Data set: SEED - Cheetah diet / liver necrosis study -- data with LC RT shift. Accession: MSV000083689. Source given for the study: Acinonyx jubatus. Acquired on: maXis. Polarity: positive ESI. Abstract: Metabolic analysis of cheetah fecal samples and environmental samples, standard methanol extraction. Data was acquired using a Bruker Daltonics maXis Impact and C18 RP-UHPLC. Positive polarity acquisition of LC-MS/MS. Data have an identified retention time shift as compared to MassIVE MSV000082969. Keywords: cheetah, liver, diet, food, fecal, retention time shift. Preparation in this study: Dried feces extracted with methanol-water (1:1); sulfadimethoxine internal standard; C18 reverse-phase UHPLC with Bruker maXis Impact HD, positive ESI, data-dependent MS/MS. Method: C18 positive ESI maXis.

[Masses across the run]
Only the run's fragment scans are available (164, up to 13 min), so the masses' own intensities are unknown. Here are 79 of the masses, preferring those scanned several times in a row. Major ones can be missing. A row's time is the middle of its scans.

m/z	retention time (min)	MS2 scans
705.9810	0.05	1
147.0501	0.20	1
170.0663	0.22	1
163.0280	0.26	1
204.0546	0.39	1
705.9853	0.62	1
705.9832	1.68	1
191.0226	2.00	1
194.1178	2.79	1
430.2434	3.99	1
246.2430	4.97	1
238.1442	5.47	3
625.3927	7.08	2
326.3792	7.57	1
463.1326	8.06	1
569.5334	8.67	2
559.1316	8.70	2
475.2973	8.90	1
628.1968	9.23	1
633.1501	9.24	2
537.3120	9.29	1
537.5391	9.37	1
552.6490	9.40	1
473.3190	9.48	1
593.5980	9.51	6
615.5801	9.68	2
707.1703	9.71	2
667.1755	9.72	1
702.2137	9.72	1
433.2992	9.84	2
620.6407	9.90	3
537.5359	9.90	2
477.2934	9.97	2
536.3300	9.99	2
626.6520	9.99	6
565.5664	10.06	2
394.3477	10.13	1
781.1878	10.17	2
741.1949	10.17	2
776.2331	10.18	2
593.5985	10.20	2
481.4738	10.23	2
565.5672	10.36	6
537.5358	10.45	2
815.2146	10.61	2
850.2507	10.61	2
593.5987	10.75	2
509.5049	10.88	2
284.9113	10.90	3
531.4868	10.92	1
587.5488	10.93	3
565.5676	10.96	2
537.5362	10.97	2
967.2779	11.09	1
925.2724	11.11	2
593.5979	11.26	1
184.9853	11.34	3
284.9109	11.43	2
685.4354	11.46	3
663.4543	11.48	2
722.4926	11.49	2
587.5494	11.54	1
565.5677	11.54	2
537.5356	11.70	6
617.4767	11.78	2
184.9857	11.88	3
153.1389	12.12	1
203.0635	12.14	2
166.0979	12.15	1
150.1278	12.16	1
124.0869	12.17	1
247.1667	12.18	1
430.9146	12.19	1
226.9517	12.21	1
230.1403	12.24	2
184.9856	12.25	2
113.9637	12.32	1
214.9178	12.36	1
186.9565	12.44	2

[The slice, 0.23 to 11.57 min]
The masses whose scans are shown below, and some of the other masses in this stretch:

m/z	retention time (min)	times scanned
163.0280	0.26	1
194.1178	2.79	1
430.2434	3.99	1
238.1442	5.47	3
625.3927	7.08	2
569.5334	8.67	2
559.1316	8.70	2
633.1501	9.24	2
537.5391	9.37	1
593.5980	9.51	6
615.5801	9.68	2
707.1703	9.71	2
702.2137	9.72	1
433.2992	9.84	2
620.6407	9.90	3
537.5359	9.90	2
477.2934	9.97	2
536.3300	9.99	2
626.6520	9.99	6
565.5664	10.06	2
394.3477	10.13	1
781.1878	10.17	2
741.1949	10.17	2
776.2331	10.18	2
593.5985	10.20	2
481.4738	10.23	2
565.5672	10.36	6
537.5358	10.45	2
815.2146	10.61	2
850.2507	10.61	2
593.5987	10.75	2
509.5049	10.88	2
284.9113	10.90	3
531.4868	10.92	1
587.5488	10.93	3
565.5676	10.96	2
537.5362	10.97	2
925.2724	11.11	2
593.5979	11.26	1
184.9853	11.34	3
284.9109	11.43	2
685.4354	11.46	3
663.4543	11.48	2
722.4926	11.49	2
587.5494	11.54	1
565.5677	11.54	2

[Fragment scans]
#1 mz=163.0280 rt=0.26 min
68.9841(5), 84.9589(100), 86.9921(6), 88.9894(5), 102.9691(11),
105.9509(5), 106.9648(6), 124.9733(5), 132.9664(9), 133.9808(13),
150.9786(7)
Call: Likely inorganic or metal-containing ion.

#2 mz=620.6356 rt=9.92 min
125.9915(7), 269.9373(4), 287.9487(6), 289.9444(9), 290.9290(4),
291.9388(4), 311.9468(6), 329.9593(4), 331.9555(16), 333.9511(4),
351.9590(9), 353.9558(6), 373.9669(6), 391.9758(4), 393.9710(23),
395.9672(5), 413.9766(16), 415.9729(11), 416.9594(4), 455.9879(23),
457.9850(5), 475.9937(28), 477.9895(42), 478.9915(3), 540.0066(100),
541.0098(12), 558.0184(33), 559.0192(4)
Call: Likely inorganic or metal-containing ion.

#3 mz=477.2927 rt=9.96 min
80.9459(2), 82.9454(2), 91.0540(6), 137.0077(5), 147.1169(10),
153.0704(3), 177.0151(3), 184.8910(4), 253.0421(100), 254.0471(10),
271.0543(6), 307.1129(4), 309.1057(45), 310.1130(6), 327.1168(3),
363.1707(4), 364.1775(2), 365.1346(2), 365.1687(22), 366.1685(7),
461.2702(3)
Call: Unknown.

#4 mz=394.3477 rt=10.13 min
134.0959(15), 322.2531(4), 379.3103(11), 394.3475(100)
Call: Likely formula C28H43N ([M+H]+, ion C28H44N+).
Annotated peaks:
- m/z 134.0959 C9H12N+
- m/z 322.2531 C23H32N+ loss of C5H12
- m/z 394.3475 C28H44N+ precursor

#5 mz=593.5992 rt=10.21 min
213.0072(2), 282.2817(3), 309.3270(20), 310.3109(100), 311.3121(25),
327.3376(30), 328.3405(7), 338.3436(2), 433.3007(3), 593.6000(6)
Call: [M+H]+ of C38H76N2O2; probably CCCCCCCCCCCCCCCCCC(=O)NCCNC(=O)CCCCCCCCCCCCCCCCC or a near isomer.
Annotated peaks:
- m/z 309.3270 C20H41N2+
- m/z 310.3109 C20H40NO+
- m/z 327.3376 C20H43N2O+
- m/z 593.6000 C38H77N2O2+ precursor

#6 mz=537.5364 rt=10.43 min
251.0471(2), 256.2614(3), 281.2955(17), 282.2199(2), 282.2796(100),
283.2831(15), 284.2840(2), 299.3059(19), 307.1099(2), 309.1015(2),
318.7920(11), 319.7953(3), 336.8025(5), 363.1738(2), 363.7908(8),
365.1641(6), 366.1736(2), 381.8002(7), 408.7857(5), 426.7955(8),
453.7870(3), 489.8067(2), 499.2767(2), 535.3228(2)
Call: [M+H]+ of C34H68N2O2; a weak lead is N-[2-(hexadecanoylamino)ethyl]hexadecanamide, CCCCCCCCCCCCCCCC(=O)NCCNC(=O)CCCCCCCCCCCCCCC or something close to it.
Annotated peaks:
- m/z 281.2955 C18H37N2+
- m/z 282.2796 C18H36NO+
- m/z 299.3059 C18H39N2O+

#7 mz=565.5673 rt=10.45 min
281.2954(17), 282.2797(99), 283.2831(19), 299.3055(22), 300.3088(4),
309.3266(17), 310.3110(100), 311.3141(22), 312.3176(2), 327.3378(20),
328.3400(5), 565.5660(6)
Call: [M+H]+ of C36H72N2O2; probably N-[2-(hexadecanoylamino)ethyl]octadecanamide, CCCCCCCCCCCCCCCCCC(=O)NCCNC(=O)CCCCCCCCCCCCCCC or a near isomer.
Annotated peaks:
- m/z 281.2954 C18H37N2+
- m/z 282.2797 C18H36NO+
- m/z 299.3055 C18H39N2O+
- m/z 309.3266 C20H41N2+
- m/z 310.3110 C20H40NO+
- m/z 327.3378 C20H43N2O+
- m/z 565.5660 C36H73N2O2+ precursor

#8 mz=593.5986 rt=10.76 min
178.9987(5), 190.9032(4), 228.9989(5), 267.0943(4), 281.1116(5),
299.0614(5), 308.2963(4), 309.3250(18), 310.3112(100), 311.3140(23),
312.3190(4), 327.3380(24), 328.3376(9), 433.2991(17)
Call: Likely formula C38H76N2O2 ([M+H]+, ion C38H77N2O2+). This scan alone may not settle the call.
Annotated peaks:
- m/z 308.2963 C20H38NO+
- m/z 309.3250 C20H41N2+
- m/z 310.3112 C20H40NO+
- m/z 327.3380 C20H43N2O+
Chance of each structure for C38H76N2O2 [M+H]+:
- CCCCCCCCCCCCCCCCCC(=O)NCCNC(=O)CCCCCCCCCCCCCCCCC: 0.39
- N-(2-aminoethyl)-N-octadecanoyloctadecanamide, CCCCCCCCCCCCCCCCCC(=O)N(CCN)C(=O)CCCCCCCCCCCCCCCCC: 0.11
- something else: 0.50

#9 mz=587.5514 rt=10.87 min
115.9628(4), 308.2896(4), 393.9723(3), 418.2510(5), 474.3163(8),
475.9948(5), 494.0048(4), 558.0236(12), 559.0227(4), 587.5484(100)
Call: Tentative composition C36H72N2NaO2+. Another ion of the same compound would help confirm this.

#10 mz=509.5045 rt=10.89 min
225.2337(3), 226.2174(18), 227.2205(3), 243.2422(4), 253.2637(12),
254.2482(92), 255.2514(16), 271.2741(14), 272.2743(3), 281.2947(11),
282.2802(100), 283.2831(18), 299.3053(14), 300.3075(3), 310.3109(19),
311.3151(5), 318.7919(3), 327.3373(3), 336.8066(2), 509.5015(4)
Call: [M+H]+ of C32H64N2O2; a weak lead is N-[2-(tetradecanoylamino)ethyl]hexadecanamide, CCCCCCCCCCCCCCCC(=O)NCCNC(=O)CCCCCCCCCCCCC or something close to it.
Annotated peaks:
- m/z 226.2174 C14H28NO+
- m/z 253.2637 C16H33N2+
- m/z 254.2482 C16H32NO+
- m/z 271.2741 C16H35N2O+
- m/z 281.2947 C18H37N2+
- m/z 282.2802 C18H36NO+
- m/z 299.3053 C18H39N2O+
- m/z 310.3109 C20H40NO+
- m/z 509.5015 C32H65N2O2+ precursor

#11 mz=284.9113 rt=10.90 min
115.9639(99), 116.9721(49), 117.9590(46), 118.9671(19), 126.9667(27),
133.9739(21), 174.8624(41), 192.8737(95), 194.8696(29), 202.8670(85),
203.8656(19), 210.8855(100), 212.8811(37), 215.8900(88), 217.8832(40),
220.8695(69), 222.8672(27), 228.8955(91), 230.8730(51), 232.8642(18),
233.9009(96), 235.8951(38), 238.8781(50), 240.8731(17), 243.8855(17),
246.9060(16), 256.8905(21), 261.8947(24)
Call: Likely inorganic or metal-containing ion.

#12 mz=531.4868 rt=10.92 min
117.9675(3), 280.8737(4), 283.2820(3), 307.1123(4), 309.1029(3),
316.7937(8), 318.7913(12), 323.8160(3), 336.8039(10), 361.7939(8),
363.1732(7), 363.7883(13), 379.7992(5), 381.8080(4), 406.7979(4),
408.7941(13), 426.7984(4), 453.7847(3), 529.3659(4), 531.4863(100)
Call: Comes out with scan 10, and the two masses fit one molecule, C32H64N2O2, as [M+H]+ there and [M+Na]+ here. The ion is then C32H64N2NaO2+.

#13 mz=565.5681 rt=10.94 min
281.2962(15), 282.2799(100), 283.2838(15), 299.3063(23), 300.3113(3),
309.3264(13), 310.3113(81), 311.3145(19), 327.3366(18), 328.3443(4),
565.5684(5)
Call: [M+H]+ of C36H72N2O2; probably N-[2-(hexadecanoylamino)ethyl]octadecanamide, CCCCCCCCCCCCCCCCCC(=O)NCCNC(=O)CCCCCCCCCCCCCCC or a near isomer. Class: Fatty Acyls.
Annotated peaks:
- m/z 281.2962 C18H37N2+
- m/z 282.2799 C18H36NO+
- m/z 299.3063 C18H39N2O+
- m/z 309.3264 C20H41N2+
- m/z 310.3113 C20H40NO+
- m/z 327.3366 C20H43N2O+
- m/z 565.5684 C36H73N2O2+ precursor

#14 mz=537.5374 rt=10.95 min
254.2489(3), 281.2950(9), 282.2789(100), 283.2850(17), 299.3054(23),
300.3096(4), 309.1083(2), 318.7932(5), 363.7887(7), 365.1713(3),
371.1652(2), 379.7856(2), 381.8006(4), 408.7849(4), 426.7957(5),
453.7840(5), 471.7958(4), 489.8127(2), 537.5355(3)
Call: [M+H]+ of C34H68N2O2; a weak lead is N-[2-(hexadecanoylamino)ethyl]hexadecanamide, CCCCCCCCCCCCCCCC(=O)NCCNC(=O)CCCCCCCCCCCCCCC or something close to it.
Annotated peaks:
- m/z 281.2950 C18H37N2+
- m/z 282.2789 C18H36NO+
- m/z 299.3054 C18H39N2O+
- m/z 537.5355 C34H69N2O2+ precursor

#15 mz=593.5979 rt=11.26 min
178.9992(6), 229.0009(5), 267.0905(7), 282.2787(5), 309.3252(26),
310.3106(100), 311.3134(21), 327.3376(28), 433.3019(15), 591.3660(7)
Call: [M+H]+ of C38H76N2O2; probably CCCCCCCCCCCCCCCCCC(=O)NCCNC(=O)CCCCCCCCCCCCCCCCC or a near isomer.
Annotated peaks:
- m/z 282.2787 C18H36NO+
- m/z 309.3252 C20H41N2+
- m/z 310.3106 C20H40NO+
- m/z 327.3376 C20H43N2O+

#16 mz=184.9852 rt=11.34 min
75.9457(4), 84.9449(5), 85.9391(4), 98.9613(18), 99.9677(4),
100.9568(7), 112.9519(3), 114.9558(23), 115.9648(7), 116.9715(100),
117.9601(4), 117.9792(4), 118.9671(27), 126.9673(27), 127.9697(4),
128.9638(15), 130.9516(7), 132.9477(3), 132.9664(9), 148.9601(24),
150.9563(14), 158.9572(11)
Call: Likely inorganic or metal-containing ion.

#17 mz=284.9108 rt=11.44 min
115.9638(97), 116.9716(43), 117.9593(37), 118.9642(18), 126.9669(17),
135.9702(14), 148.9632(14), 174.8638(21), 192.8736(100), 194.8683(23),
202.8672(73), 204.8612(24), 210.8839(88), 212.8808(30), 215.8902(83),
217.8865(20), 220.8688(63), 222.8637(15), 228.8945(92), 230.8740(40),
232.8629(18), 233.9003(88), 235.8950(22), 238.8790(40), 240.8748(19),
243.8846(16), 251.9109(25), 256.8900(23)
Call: Likely inorganic or metal-containing ion.

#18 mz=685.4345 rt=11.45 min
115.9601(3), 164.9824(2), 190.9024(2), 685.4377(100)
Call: Tentative composition C42H63NaO4P+. This scan alone may not settle the call.

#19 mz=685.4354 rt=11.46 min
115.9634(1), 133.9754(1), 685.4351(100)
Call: Tentatively Tris(2,4-di-tert-butylphenyl)phosphate, CC(C)(C)c1ccc(OP(=O)(Oc2ccc(C(C)(C)C)cc2C(C)(C)C)Oc2ccc(C(C)(C)C)cc2C(C)(C)C)c(C(C)(C)C)c1 (C42H63O4P, [M+Na]+). This scan alone may not settle the call.
Chance of each structure for C42H63O4P [M+Na]+:
- Tris(2,4-di-tert-butylphenyl)phosphate, CC(C)(C)c1ccc(OP(=O)(Oc2ccc(C(C)(C)C)cc2C(C)(C)C)Oc2ccc(C(C)(C)C)cc2C(C)(C)C)c(C(C)(C)C)c1: 0.63
- something else: 0.37

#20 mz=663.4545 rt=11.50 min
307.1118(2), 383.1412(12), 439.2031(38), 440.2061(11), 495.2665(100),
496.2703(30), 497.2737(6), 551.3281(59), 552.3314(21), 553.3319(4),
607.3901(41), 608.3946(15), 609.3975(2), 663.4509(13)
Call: Appears at about the same time as scan 19, and the two masses fit one molecule, C42H63O4P, as [M+Na]+ there and [M+H]+ here. Level 2: Tris(2,4-di-tert-butylphenyl)phosphate | C42H63O4P | [M+H]+ | CC(C)(C)c1ccc(OP(=O)(Oc2ccc(C(C)(C)C)cc2C(C)(C)C)Oc2ccc(C(C)(C)C)cc2C(C)(C)C)c(C(C)(C)C)c1 Regioisomers cannot be ruled out by MS2.
Annotated peaks:
- m/z 383.1412 C22H24O4P+
- m/z 439.2031 C26H32O4P+
- m/z 495.2665 C30H40O4P+
- m/z 551.3281 C34H48O4P+
- m/z 607.3901 C38H56O4P+ loss of C4H8
- m/z 663.4509 C42H64O4P+ precursor

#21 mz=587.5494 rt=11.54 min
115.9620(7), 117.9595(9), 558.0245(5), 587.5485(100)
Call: Likely inorganic or metal-containing ion. This scan alone may not settle the call.

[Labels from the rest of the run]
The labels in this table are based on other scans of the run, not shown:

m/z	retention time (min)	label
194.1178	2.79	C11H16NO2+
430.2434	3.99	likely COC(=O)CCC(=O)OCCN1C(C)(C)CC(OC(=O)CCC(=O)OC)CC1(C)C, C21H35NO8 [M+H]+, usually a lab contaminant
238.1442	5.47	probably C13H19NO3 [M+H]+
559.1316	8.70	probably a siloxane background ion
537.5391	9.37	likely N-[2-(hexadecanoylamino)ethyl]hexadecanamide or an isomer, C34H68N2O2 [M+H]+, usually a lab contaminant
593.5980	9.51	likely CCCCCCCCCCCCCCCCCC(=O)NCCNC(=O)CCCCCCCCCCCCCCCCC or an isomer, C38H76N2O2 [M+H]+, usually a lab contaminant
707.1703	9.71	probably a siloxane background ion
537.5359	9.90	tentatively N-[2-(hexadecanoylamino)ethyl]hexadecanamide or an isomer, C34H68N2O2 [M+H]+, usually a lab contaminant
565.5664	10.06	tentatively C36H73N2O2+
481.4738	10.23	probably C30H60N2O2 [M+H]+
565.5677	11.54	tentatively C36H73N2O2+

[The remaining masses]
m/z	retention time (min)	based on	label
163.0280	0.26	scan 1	probably an inorganic or metal-containing ion
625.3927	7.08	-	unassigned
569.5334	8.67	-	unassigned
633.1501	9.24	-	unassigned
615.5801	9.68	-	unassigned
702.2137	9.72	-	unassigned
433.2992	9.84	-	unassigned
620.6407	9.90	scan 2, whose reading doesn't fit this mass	unassigned
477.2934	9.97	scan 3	unassigned
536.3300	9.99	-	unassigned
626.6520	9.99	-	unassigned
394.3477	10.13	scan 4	probably C28H43N [M+H]+
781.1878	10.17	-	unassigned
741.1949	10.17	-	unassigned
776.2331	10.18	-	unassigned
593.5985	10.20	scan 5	likely CCCCCCCCCCCCCCCCCC(=O)NCCNC(=O)CCCCCCCCCCCCCCCCC or an isomer, C38H76N2O2 [M+H]+, usually a lab contaminant
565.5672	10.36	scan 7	likely N-[2-(hexadecanoylamino)ethyl]octadecanamide or an isomer, C36H72N2O2 [M+H]+, usually a lab contaminant
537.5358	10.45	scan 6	tentatively N-[2-(hexadecanoylamino)ethyl]hexadecanamide or an isomer, C34H68N2O2 [M+H]+, usually a lab contaminant
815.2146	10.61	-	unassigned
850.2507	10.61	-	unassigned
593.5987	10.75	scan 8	probably C38H76N2O2 [M+H]+
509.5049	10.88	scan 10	tentatively N-[2-(tetradecanoylamino)ethyl]hexadecanamide or an isomer, C32H64N2O2 [M+H]+, usually a lab contaminant
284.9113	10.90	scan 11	probably an inorganic or metal-containing ion
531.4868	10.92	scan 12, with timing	probably [M+Na]+ of the molecule that gives 509.5049 (C32H64N2O2), usually a lab contaminant
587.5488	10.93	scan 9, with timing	probably [M+Na]+ of the molecule that gives 565.5676 (likely N-[2-(hexadecanoylamino)ethyl]octadecanamide or an isomer), usually a lab contaminant
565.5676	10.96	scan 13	likely N-[2-(hexadecanoylamino)ethyl]octadecanamide or an isomer, C36H72N2O2 [M+H]+, usually a lab contaminant
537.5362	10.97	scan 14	tentatively N-[2-(hexadecanoylamino)ethyl]hexadecanamide or an isomer, C34H68N2O2 [M+H]+, usually a lab contaminant
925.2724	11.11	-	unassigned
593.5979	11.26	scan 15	likely CCCCCCCCCCCCCCCCCC(=O)NCCNC(=O)CCCCCCCCCCCCCCCCC or an isomer, C38H76N2O2 [M+H]+, usually a lab contaminant
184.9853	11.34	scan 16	probably an inorganic or metal-containing ion
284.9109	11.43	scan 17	probably an inorganic or metal-containing ion
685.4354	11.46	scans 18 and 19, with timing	probably [M+Na]+ of the molecule that gives 663.4543 (putatively Tris(2,4-di-tert-butylphenyl)phosphate), usually a lab contaminant
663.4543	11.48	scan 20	putatively Tris(2,4-di-tert-butylphenyl)phosphate, C42H63O4P [M+H]+, usually a lab contaminant
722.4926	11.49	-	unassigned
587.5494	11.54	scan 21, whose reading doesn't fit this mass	unassigned

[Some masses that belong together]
- At 10.88 min, 2 masses probably come from one molecule, tentatively N-[2-(tetradecanoylamino)ethyl]hexadecanamide or an isomer (C32H64N2O2), usually a lab contaminant: 509.5049 [M+H]+ and 531.4868 [M+Na]+.
- At 10.96 min, 2 masses probably come from one molecule, likely N-[2-(hexadecanoylamino)ethyl]octadecanamide or an isomer (C36H72N2O2), usually a lab contaminant: 565.5676 [M+H]+ and 587.5488 [M+Na]+.
- At 11.48 min, 2 masses probably come from one molecule, putatively Tris(2,4-di-tert-butylphenyl)phosphate (C42H63O4P), usually a lab contaminant: 663.4543 [M+H]+ and 685.4354 [M+Na]+.